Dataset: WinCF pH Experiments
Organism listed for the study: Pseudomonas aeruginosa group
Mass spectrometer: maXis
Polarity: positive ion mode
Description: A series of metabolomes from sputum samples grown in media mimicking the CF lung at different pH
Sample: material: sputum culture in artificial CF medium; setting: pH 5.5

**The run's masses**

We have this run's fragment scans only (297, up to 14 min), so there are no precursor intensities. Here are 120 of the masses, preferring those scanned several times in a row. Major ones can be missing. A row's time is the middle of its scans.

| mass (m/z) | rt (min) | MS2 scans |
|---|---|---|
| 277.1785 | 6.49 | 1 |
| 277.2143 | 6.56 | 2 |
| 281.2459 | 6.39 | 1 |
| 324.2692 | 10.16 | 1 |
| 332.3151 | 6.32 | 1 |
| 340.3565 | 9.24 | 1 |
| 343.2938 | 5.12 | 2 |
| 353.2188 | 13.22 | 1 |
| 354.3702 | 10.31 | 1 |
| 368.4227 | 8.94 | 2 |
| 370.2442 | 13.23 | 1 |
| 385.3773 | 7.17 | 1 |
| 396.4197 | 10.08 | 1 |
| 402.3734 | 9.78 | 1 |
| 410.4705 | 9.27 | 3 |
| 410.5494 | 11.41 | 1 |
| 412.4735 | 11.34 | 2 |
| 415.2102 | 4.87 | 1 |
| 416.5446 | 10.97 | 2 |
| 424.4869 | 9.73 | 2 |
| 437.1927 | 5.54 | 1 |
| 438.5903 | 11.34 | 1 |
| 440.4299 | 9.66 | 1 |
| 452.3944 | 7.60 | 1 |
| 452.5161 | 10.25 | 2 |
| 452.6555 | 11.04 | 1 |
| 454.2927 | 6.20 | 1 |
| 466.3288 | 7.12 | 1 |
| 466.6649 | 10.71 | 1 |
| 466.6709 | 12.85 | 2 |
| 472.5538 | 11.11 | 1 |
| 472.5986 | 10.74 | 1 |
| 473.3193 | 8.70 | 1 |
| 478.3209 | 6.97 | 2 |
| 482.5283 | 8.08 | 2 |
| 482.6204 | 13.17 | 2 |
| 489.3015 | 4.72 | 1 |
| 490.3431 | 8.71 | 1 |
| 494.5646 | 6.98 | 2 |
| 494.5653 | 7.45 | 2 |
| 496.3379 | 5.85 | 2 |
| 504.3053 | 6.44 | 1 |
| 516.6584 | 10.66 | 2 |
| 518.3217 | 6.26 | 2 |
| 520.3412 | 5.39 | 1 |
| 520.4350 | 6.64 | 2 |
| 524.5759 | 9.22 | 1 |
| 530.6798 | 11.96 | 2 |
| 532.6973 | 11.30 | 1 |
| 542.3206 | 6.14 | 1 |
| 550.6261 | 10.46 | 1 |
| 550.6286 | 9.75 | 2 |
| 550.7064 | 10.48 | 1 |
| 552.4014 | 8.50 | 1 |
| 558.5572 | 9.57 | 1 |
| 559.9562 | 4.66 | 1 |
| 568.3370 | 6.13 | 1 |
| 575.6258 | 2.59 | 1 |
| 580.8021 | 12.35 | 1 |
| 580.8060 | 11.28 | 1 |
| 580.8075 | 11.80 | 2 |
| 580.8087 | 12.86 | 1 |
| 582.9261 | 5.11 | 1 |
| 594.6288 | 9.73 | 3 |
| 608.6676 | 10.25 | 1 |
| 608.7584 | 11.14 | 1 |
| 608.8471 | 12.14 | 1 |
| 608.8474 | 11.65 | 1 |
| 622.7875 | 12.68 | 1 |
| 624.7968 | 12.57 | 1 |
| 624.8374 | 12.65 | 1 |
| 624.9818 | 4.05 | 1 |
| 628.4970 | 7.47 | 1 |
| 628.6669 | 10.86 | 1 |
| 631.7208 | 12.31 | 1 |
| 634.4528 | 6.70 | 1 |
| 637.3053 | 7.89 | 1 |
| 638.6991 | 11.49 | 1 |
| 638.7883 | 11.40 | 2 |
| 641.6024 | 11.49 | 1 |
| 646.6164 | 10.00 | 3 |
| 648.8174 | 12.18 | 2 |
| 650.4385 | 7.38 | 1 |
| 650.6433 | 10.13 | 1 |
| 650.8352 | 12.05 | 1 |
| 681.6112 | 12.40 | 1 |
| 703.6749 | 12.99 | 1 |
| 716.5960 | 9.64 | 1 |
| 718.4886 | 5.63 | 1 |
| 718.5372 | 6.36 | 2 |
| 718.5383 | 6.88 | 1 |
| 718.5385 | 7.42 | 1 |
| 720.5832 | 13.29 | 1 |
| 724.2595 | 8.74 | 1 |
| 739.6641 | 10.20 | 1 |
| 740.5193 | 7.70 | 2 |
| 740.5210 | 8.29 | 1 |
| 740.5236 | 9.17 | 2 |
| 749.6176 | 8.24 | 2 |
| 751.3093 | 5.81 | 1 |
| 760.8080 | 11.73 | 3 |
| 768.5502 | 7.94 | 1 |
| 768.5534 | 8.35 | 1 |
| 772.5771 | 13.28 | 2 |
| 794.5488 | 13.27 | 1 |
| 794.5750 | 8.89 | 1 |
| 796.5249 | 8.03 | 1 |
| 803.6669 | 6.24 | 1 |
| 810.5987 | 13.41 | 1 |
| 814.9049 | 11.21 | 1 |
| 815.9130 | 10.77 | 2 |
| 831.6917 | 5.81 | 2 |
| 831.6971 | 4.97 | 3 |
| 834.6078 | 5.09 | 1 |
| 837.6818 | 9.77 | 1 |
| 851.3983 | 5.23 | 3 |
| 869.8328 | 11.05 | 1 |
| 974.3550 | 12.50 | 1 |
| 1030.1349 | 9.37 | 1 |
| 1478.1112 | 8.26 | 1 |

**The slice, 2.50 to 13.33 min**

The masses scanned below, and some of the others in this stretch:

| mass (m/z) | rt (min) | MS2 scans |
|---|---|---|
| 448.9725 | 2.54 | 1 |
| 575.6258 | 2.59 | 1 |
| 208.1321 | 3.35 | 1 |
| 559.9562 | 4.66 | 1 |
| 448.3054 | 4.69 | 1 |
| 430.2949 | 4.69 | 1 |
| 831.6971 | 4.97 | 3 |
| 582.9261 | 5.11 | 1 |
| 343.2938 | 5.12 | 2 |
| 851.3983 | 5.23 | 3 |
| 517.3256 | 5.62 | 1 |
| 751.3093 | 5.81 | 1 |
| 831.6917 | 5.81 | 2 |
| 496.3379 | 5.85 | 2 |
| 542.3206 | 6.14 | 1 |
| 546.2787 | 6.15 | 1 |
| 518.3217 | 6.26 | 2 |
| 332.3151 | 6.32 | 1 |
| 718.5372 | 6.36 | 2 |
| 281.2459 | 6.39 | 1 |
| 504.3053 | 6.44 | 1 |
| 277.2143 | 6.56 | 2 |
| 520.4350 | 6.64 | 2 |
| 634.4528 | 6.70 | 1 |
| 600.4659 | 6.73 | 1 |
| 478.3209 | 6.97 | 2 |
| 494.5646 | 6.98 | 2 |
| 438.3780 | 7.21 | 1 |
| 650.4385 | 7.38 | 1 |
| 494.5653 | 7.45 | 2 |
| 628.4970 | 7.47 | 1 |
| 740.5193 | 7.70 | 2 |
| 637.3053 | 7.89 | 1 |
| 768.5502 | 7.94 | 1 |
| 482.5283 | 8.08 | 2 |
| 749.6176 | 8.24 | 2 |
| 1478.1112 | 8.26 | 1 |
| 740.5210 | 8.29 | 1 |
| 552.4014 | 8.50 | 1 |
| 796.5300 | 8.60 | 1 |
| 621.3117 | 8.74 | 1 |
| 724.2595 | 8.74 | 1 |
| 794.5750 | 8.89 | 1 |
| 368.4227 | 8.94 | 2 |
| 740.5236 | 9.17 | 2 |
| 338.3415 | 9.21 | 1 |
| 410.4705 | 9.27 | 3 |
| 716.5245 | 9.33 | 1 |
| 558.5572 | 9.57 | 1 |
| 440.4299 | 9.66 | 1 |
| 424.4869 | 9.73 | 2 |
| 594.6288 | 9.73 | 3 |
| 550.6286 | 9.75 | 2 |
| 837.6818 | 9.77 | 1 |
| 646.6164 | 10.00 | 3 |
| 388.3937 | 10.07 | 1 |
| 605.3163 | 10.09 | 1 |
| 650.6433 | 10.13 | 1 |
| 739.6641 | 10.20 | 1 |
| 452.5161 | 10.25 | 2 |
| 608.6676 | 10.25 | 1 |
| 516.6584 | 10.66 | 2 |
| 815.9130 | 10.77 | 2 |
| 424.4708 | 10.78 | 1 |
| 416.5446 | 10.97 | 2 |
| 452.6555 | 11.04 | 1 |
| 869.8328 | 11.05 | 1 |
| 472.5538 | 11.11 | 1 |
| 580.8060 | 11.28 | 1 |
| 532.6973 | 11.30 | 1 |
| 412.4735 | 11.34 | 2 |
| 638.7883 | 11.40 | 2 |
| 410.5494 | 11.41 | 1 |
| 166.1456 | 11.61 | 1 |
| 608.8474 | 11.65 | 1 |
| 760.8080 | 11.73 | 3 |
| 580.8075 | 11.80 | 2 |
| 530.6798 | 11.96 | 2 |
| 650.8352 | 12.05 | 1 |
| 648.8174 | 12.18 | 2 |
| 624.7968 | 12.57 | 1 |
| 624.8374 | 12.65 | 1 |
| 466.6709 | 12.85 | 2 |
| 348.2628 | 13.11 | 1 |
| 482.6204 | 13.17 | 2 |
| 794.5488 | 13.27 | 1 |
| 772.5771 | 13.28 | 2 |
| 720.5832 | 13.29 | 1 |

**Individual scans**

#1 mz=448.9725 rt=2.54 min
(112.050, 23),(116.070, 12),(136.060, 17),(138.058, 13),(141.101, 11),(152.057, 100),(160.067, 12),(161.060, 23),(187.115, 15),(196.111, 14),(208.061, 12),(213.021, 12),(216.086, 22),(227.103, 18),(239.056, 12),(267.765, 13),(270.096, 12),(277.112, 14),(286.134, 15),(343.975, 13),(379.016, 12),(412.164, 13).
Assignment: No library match. No confident formula. Fragments with one fitting formula: 116.070 C5H10NO2+, 112.050 C4H6N3O+.

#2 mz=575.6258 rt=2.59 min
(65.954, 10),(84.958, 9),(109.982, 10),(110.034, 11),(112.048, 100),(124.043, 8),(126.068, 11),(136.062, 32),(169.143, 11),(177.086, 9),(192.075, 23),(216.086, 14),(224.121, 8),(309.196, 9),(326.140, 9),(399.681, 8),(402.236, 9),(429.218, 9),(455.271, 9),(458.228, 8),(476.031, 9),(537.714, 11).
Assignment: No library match. No confident formula. Fragments with one fitting formula: 110.034 C4H4N3O+.

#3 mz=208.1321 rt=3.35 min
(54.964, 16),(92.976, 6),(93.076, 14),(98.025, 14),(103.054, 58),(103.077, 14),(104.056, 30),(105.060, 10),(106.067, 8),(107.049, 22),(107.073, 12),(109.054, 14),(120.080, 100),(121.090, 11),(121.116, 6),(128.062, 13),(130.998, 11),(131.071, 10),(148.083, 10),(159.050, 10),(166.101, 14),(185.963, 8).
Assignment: Ion formula probably C12H18NO2+. The call may need more than this one scan. Estimated probability 0.66.
Peak assignments:
98.025 C4H4NO2+
103.054 C8H7+
107.049 C7H7O+
107.073 C7H9N+•
120.080 C8H10N+ loss of C4H8O2
128.062 C10H8+•

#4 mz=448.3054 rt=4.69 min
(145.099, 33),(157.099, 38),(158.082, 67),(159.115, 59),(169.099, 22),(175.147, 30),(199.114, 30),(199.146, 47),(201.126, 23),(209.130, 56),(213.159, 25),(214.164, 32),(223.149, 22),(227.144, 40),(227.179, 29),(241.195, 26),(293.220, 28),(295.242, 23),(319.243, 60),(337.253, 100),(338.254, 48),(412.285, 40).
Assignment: Ion formula C26H42NO5+; adduct and structure open. This scan alone may not settle the call. Much of the strong signal is not assigned to this ion.

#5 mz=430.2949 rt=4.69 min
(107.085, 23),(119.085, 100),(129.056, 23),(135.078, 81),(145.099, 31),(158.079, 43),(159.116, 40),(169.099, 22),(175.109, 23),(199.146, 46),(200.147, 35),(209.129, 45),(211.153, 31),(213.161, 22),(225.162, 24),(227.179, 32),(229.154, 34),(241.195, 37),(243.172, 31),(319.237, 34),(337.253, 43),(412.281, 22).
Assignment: Ion formula C26H40NO4+; adduct and structure open. Much of the strong signal is not assigned to this ion.

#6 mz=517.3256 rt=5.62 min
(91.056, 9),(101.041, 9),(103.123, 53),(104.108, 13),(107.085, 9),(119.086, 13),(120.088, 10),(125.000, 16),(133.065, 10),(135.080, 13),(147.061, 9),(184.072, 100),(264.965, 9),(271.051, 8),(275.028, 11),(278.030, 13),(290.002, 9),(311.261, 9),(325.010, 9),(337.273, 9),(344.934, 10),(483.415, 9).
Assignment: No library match. No confident formula. Fragments with one fitting formula: 119.086 C9H11+, 107.085 C8H11+, 104.108 C5H14NO+, 103.123 C5H15N2+.

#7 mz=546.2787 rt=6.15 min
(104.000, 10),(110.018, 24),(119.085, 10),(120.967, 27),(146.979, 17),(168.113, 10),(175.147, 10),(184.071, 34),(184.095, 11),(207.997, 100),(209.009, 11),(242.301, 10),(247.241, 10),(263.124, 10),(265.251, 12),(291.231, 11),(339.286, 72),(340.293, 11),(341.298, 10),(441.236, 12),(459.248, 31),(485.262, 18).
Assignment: A weak lead: LPS 18:1, C24H46NO9P, [M+Na]+. Estimated probability 0.58.
Peak assignments:
119.085 C9H11+
146.979 C3HNO6+•
184.095 C7H15NNaO3+
207.997 C3H8NNaO6P+
209.009 C9H5O6+
263.124 C13H20NaO4+
291.231 C19H31O2+
339.286 C19H40NaO3+
441.236 C21H39NaO6P+
485.262 C23H43NaO7P+ loss of CH3NO2

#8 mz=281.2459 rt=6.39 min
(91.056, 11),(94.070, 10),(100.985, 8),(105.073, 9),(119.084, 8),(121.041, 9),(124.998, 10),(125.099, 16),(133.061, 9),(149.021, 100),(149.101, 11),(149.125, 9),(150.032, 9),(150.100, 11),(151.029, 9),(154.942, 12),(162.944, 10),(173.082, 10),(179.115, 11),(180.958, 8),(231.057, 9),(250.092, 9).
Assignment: Ion formula probably C18H33O2+. This scan alone may not settle the call. Much of the strong signal is not assigned to this ion.

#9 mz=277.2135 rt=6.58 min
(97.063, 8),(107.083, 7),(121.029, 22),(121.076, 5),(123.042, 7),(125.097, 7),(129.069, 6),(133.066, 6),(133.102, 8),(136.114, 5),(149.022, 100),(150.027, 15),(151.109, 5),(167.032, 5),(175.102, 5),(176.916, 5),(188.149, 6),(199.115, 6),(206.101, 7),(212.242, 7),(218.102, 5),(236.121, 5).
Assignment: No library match. No confident formula. Fragments with one fitting formula: 125.097 C8H13O+.

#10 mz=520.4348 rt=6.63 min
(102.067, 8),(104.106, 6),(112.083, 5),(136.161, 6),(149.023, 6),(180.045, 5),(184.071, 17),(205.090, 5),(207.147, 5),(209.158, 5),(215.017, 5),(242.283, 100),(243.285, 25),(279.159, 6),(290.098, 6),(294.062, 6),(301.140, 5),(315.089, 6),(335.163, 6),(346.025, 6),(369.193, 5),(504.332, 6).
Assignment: Ion formula probably C32H58NO4+. This scan alone may not settle the call. Estimated probability 0.79.
Peak assignments:
149.023 C8H5O3+
242.283 C16H36N+
279.159 C16H23O4+

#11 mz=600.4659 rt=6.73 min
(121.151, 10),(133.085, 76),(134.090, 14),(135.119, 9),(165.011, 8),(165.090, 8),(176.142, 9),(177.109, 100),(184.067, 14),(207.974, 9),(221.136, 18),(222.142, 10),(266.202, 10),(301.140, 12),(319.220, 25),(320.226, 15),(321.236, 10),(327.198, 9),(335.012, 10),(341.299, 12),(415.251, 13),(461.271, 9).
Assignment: Ion formula C30H66NO10+; adduct and structure open. This scan alone may not settle the call. Much of the strong signal is not assigned to this ion.

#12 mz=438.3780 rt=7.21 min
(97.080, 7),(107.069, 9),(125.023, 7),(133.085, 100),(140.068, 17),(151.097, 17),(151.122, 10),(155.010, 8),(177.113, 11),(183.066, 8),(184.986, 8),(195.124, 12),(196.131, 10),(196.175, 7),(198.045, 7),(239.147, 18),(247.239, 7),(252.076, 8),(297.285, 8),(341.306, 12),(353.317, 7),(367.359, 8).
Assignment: Ion formula probably C23H52NO6+. The call may need more than this one scan. Estimated probability 0.60.
Peak assignments:
151.097 C6H15O4+
239.147 C10H23O6+
341.306 C21H41O3+
Ranked candidates for C23H48O6 [M+NH4]+:
2-[2-[2-[2-(2-tridecoxyethoxy)ethoxy]ethoxy]ethoxy]ethanol, CCCCCCCCCCCCCOCCOCCOCCOCCOCCO 15%
other 85%

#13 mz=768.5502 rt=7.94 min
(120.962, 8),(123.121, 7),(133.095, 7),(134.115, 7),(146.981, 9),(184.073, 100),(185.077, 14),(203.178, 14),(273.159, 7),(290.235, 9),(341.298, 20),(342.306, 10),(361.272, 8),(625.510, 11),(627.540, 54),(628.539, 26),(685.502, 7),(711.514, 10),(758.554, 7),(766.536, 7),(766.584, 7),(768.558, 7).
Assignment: Ion C43H79NO8P+, likely [M+H]+ of C43H78NO8P; structure open. Estimated probability 0.75. Likely class: Glycerophospholipids.
Peak assignments:
184.073 C5H15NO4P+
361.272 C23H37O3+
628.539 C37H75NO4P+
768.558 C43H79NO8P+ precursor

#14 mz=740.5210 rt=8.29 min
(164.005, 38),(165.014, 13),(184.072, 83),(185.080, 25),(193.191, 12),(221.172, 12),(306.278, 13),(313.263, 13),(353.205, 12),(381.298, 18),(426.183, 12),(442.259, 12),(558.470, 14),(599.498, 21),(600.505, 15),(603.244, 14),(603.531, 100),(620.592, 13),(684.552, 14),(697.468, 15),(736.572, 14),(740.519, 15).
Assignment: Ion formula probably C41H75NO8P+. Estimated probability 0.58. Likely class: Glycerophospholipids.
Peak assignments:
185.080 C9H13O4+
306.278 C20H36NO+
381.298 C23H41O4+
442.259 C19H41NO8P+
603.531 C39H71O4+
697.468 C38H68NO8P+•
740.519 C41H75NO8P+ precursor

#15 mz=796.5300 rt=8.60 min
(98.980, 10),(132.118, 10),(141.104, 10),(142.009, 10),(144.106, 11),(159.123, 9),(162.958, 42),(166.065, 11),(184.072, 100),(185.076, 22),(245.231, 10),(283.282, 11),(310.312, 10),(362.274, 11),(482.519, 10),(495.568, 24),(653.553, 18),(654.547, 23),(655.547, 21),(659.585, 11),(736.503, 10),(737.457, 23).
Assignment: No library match. No confident formula. Losses from the precursor: C3H9N to 737.457. Fragments with one fitting formula: 159.123 C6H15N4O+.

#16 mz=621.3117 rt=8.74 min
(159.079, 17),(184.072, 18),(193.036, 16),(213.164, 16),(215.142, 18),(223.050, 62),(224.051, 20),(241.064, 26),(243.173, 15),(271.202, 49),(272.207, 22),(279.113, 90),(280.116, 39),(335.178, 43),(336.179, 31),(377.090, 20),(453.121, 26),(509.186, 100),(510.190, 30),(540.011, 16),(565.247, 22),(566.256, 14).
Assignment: Ion C33H51O7P2+, likely [M+H]+ of C33H50O7P2; structure open. This scan alone may not settle the call. Estimated probability 0.90.
Peak assignments:
213.164 C16H21+
215.142 C15H19O+
243.173 C17H23O+
377.090 C15H23O7P2+
453.121 C21H27O7P2+
509.186 C25H35O7P2+
565.247 C29H43O7P2+ loss of C4H8
566.256 C29H44O7P2+•
Ranked candidates for C33H50O7P2 [M+H]+:
CC(C)(C)c1ccc(OP2OCC3(CO2)COP(=O)(Oc2ccc(C(C)(C)C)cc2C(C)(C)C)OC3)c(C(C)(C)C)c1 12%
other 88%

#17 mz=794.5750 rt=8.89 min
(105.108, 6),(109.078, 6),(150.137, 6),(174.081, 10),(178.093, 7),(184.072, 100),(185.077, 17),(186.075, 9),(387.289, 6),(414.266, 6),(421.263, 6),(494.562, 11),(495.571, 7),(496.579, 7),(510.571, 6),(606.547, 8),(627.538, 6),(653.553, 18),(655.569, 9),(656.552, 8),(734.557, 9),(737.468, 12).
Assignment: Ion formula probably C45H81NO8P+. This scan alone may not settle the call. Estimated probability 0.52.
Peak assignments:
184.072 C5H15NO4P+
387.289 C25H39O3+
494.562 C34H72N+
606.547 C38H72NO4+
653.553 C43H73O4+
655.569 C43H75O4+

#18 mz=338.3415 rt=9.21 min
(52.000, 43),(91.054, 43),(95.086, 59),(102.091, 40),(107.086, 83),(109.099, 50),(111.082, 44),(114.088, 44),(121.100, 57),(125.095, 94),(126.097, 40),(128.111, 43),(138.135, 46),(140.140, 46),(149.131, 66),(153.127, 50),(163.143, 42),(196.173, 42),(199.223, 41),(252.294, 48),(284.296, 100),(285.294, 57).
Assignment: Ion formula probably C22H44NO+. Much of the strong signal is not assigned to this ion.

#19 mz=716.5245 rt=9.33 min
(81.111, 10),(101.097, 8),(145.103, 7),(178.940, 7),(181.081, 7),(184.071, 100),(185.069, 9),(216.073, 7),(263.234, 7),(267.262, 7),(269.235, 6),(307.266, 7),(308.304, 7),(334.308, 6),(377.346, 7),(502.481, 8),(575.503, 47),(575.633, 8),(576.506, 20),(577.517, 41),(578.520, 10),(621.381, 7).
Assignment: Ion formula C39H75NO8P+; adduct and structure open. This scan alone may not settle the call.

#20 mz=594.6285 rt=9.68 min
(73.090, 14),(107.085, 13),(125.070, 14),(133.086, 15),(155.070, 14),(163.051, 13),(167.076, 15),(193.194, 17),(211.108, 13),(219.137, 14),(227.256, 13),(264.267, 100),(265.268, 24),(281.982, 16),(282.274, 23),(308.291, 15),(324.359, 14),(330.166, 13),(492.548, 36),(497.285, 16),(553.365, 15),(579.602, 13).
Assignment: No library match. No confident formula. Fragments with one fitting formula: 133.086 C6H13O3+, 107.085 C8H11+.

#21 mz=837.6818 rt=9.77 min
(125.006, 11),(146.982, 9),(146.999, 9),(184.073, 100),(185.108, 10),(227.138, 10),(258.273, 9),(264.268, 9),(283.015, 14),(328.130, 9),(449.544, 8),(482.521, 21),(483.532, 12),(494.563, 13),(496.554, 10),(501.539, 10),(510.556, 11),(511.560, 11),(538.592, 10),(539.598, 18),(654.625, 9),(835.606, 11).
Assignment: A weak lead: SM 44:4;O2, C49H93N2O6P, [M+H]+. Estimated probability 0.58.
Peak assignments:
184.073 C5H15NO4P+
227.138 C11H19N2O3+
264.268 C18H34N+
328.130 C15H23NO5P+
494.563 C34H72N+
501.539 C36H69+
538.592 C36H76NO+

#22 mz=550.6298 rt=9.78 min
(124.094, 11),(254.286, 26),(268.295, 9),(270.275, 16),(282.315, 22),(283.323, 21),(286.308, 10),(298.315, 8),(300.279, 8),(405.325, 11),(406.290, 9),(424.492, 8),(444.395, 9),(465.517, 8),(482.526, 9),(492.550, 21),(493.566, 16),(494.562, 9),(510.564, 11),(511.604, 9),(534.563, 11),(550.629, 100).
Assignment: Ion formula probably C38H80N+.

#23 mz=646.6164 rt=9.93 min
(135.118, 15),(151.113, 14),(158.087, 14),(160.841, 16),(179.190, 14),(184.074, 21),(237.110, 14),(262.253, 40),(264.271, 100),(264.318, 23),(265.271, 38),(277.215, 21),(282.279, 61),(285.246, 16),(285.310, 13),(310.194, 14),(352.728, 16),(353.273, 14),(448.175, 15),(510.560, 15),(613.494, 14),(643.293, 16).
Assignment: Ion formula probably C42H80NO3+. This scan alone may not settle the call. Much of the strong signal is not assigned to this ion.

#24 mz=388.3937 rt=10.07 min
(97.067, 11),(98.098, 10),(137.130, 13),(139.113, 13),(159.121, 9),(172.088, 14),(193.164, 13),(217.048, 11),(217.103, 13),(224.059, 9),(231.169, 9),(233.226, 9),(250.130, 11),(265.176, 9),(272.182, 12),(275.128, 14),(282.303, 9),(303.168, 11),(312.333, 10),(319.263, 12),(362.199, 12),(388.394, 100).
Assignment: Ion formula probably C27H50N+. Much of the strong signal is not assigned to this ion.

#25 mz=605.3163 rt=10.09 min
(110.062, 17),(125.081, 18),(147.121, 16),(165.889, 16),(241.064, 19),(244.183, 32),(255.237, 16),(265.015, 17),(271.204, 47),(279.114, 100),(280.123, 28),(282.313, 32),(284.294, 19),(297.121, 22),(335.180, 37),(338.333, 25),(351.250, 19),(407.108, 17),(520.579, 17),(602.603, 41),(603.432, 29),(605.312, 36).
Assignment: Ion formula C33H51O6P2+; adduct and structure open. This scan alone may not settle the call.

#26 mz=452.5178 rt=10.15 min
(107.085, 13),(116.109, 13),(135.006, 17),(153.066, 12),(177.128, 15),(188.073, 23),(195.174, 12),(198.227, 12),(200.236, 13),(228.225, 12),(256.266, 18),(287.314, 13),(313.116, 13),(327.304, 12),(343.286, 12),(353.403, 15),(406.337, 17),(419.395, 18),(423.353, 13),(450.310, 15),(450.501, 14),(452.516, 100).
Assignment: Ion formula probably C31H66N+. This scan alone may not settle the call. Much of the strong signal is not assigned to this ion.

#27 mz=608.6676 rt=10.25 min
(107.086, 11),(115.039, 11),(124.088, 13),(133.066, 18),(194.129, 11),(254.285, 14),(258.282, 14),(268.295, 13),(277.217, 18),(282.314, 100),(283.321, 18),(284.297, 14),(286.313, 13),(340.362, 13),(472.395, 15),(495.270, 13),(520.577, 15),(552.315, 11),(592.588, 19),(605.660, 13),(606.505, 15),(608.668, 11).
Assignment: Ion formula probably C41H86NO+. This scan alone may not settle the call.

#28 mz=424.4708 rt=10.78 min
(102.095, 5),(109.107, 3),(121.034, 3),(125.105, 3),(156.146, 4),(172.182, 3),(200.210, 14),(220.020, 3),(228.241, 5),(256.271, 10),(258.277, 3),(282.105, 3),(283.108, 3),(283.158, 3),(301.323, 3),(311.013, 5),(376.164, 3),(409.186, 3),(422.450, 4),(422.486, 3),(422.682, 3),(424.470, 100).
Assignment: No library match. No confident formula. Fragments with one fitting formula: 172.182 C9H22N3+.

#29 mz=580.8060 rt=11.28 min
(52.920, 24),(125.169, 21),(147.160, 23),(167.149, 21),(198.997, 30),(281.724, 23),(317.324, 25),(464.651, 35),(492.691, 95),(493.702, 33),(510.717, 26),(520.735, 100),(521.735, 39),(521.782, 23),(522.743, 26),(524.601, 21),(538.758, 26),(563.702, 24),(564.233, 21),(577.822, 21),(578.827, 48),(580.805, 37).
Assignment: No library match. No confident formula. Losses from the precursor: C3H6 to 538.758, C3H9N to 521.735. Fragments with one fitting formula: 147.160 C6H19N4+.

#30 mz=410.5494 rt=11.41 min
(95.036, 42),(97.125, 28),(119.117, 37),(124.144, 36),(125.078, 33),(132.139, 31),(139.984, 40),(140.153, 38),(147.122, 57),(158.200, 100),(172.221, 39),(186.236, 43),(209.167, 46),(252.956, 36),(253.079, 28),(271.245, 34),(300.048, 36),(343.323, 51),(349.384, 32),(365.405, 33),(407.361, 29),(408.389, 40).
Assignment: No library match. No confident formula. Fragments with one fitting formula: 132.139 C7H18NO+, 119.117 C5H15N2O+.

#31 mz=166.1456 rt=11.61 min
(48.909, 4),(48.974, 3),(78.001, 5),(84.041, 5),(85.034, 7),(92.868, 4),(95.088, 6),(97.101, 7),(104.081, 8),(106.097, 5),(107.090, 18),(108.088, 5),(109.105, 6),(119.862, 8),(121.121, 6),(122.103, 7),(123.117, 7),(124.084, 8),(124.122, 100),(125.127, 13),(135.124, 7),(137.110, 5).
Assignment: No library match. No confident formula. Fragments with one fitting formula: 123.117 C9H15+, 97.101 C7H13+.

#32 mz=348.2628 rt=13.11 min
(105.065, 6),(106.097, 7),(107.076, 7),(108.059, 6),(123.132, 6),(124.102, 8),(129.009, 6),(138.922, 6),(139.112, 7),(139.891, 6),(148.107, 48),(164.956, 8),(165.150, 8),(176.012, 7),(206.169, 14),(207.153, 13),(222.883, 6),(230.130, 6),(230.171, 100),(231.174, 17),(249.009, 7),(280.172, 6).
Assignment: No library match. No confident formula. Fragments with one fitting formula: 148.107 C5H14N3O2+, 139.112 C9H15O+, 106.097 C3H12N3O+, 105.065 C3H9N2O2+.

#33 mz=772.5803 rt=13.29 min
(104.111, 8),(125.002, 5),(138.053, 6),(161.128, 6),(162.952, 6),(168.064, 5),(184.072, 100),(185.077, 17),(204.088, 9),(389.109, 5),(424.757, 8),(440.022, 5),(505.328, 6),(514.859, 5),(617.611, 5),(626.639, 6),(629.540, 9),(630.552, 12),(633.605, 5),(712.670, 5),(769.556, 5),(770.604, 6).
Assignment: Ion formula probably C43H83NO8P+.
Peak assignments:
184.072 C5H15NO4P+
505.328 C26H50O7P+

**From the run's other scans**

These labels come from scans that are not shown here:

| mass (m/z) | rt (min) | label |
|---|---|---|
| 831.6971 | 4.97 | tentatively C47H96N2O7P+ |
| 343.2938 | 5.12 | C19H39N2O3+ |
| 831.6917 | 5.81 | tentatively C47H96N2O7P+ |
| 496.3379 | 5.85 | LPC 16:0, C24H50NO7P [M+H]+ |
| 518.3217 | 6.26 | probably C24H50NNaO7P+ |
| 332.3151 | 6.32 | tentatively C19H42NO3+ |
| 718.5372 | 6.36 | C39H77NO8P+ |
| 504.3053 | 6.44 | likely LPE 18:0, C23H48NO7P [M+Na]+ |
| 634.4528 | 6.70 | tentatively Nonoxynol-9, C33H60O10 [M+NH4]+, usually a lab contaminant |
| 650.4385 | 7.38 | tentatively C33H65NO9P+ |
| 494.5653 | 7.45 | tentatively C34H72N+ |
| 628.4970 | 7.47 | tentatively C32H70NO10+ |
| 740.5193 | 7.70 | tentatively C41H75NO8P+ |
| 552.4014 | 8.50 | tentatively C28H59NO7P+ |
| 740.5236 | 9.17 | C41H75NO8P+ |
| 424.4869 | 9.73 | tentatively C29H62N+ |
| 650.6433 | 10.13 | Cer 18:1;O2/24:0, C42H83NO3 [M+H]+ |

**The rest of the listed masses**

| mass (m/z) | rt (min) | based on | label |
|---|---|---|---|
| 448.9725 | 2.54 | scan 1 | unlabelled |
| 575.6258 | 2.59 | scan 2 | unlabelled |
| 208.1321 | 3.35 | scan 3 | tentatively C12H18NO2+ |
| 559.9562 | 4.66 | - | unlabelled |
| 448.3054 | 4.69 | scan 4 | probably C26H42NO5+ (the spectrum may be mixed) |
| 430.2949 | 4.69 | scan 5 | probably C26H40NO4+ (the spectrum may be mixed) |
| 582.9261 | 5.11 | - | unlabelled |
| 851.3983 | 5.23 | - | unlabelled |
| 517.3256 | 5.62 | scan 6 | unlabelled |
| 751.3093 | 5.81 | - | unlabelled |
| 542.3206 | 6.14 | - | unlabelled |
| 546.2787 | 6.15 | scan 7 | tentatively LPS 18:1, C24H46NO9P [M+Na]+ |
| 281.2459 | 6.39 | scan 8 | tentatively C18H33O2+ (the spectrum may be mixed) |
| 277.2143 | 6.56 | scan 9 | unlabelled |
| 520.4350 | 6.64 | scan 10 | tentatively C32H58NO4+ |
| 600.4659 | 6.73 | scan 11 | probably C30H66NO10+ (the spectrum may be mixed) |
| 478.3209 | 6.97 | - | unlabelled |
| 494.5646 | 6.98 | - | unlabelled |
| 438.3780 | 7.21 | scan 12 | tentatively C23H52NO6+ |
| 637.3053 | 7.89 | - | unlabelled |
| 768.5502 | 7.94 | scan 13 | probably C43H78NO8P [M+H]+ |
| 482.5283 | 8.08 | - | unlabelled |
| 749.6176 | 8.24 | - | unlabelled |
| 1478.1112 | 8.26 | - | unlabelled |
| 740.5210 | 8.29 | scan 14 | tentatively C41H75NO8P+ |
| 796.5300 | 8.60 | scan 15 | unlabelled |
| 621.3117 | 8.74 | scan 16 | probably C33H50O7P2 [M+H]+ |
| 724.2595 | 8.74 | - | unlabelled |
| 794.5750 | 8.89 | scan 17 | tentatively C45H81NO8P+ |
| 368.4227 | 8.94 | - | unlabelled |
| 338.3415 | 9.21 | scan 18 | tentatively C22H44NO+ (the spectrum may be mixed) |
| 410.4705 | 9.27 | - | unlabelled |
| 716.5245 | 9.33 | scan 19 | probably C39H75NO8P+ |
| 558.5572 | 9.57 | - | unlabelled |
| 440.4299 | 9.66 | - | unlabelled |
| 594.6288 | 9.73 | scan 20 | unlabelled |
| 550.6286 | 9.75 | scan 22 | tentatively C38H80N+ |
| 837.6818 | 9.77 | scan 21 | tentatively SM 44:4;O2, C49H93N2O6P [M+H]+ |
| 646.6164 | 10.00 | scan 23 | tentatively C42H80NO3+ (the spectrum may be mixed) |
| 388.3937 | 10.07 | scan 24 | tentatively C27H50N+ (the spectrum may be mixed) |
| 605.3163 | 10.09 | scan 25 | probably C33H51O6P2+ |
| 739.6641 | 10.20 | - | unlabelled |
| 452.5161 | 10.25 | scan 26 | tentatively C31H66N+ (the spectrum may be mixed) |
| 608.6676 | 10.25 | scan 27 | tentatively C41H86NO+ |
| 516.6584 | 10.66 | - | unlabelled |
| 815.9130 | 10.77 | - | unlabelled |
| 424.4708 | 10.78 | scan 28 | unlabelled |
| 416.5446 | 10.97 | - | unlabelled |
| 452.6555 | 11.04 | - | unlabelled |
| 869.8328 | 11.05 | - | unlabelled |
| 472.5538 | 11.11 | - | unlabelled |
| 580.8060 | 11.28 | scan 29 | unlabelled |
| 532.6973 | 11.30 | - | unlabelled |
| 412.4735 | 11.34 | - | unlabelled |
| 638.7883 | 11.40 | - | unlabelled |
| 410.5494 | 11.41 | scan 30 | unlabelled |
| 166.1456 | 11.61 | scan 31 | unlabelled |
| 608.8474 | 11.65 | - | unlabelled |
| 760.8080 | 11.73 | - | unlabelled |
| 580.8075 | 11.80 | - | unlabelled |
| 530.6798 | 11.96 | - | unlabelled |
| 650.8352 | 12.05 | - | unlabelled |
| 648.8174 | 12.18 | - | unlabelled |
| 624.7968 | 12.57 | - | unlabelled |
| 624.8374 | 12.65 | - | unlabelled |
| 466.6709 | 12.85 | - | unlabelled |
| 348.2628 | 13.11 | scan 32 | unlabelled |
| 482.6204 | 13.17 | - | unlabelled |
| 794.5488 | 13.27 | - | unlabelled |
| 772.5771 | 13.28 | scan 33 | tentatively C43H83NO8P+ |
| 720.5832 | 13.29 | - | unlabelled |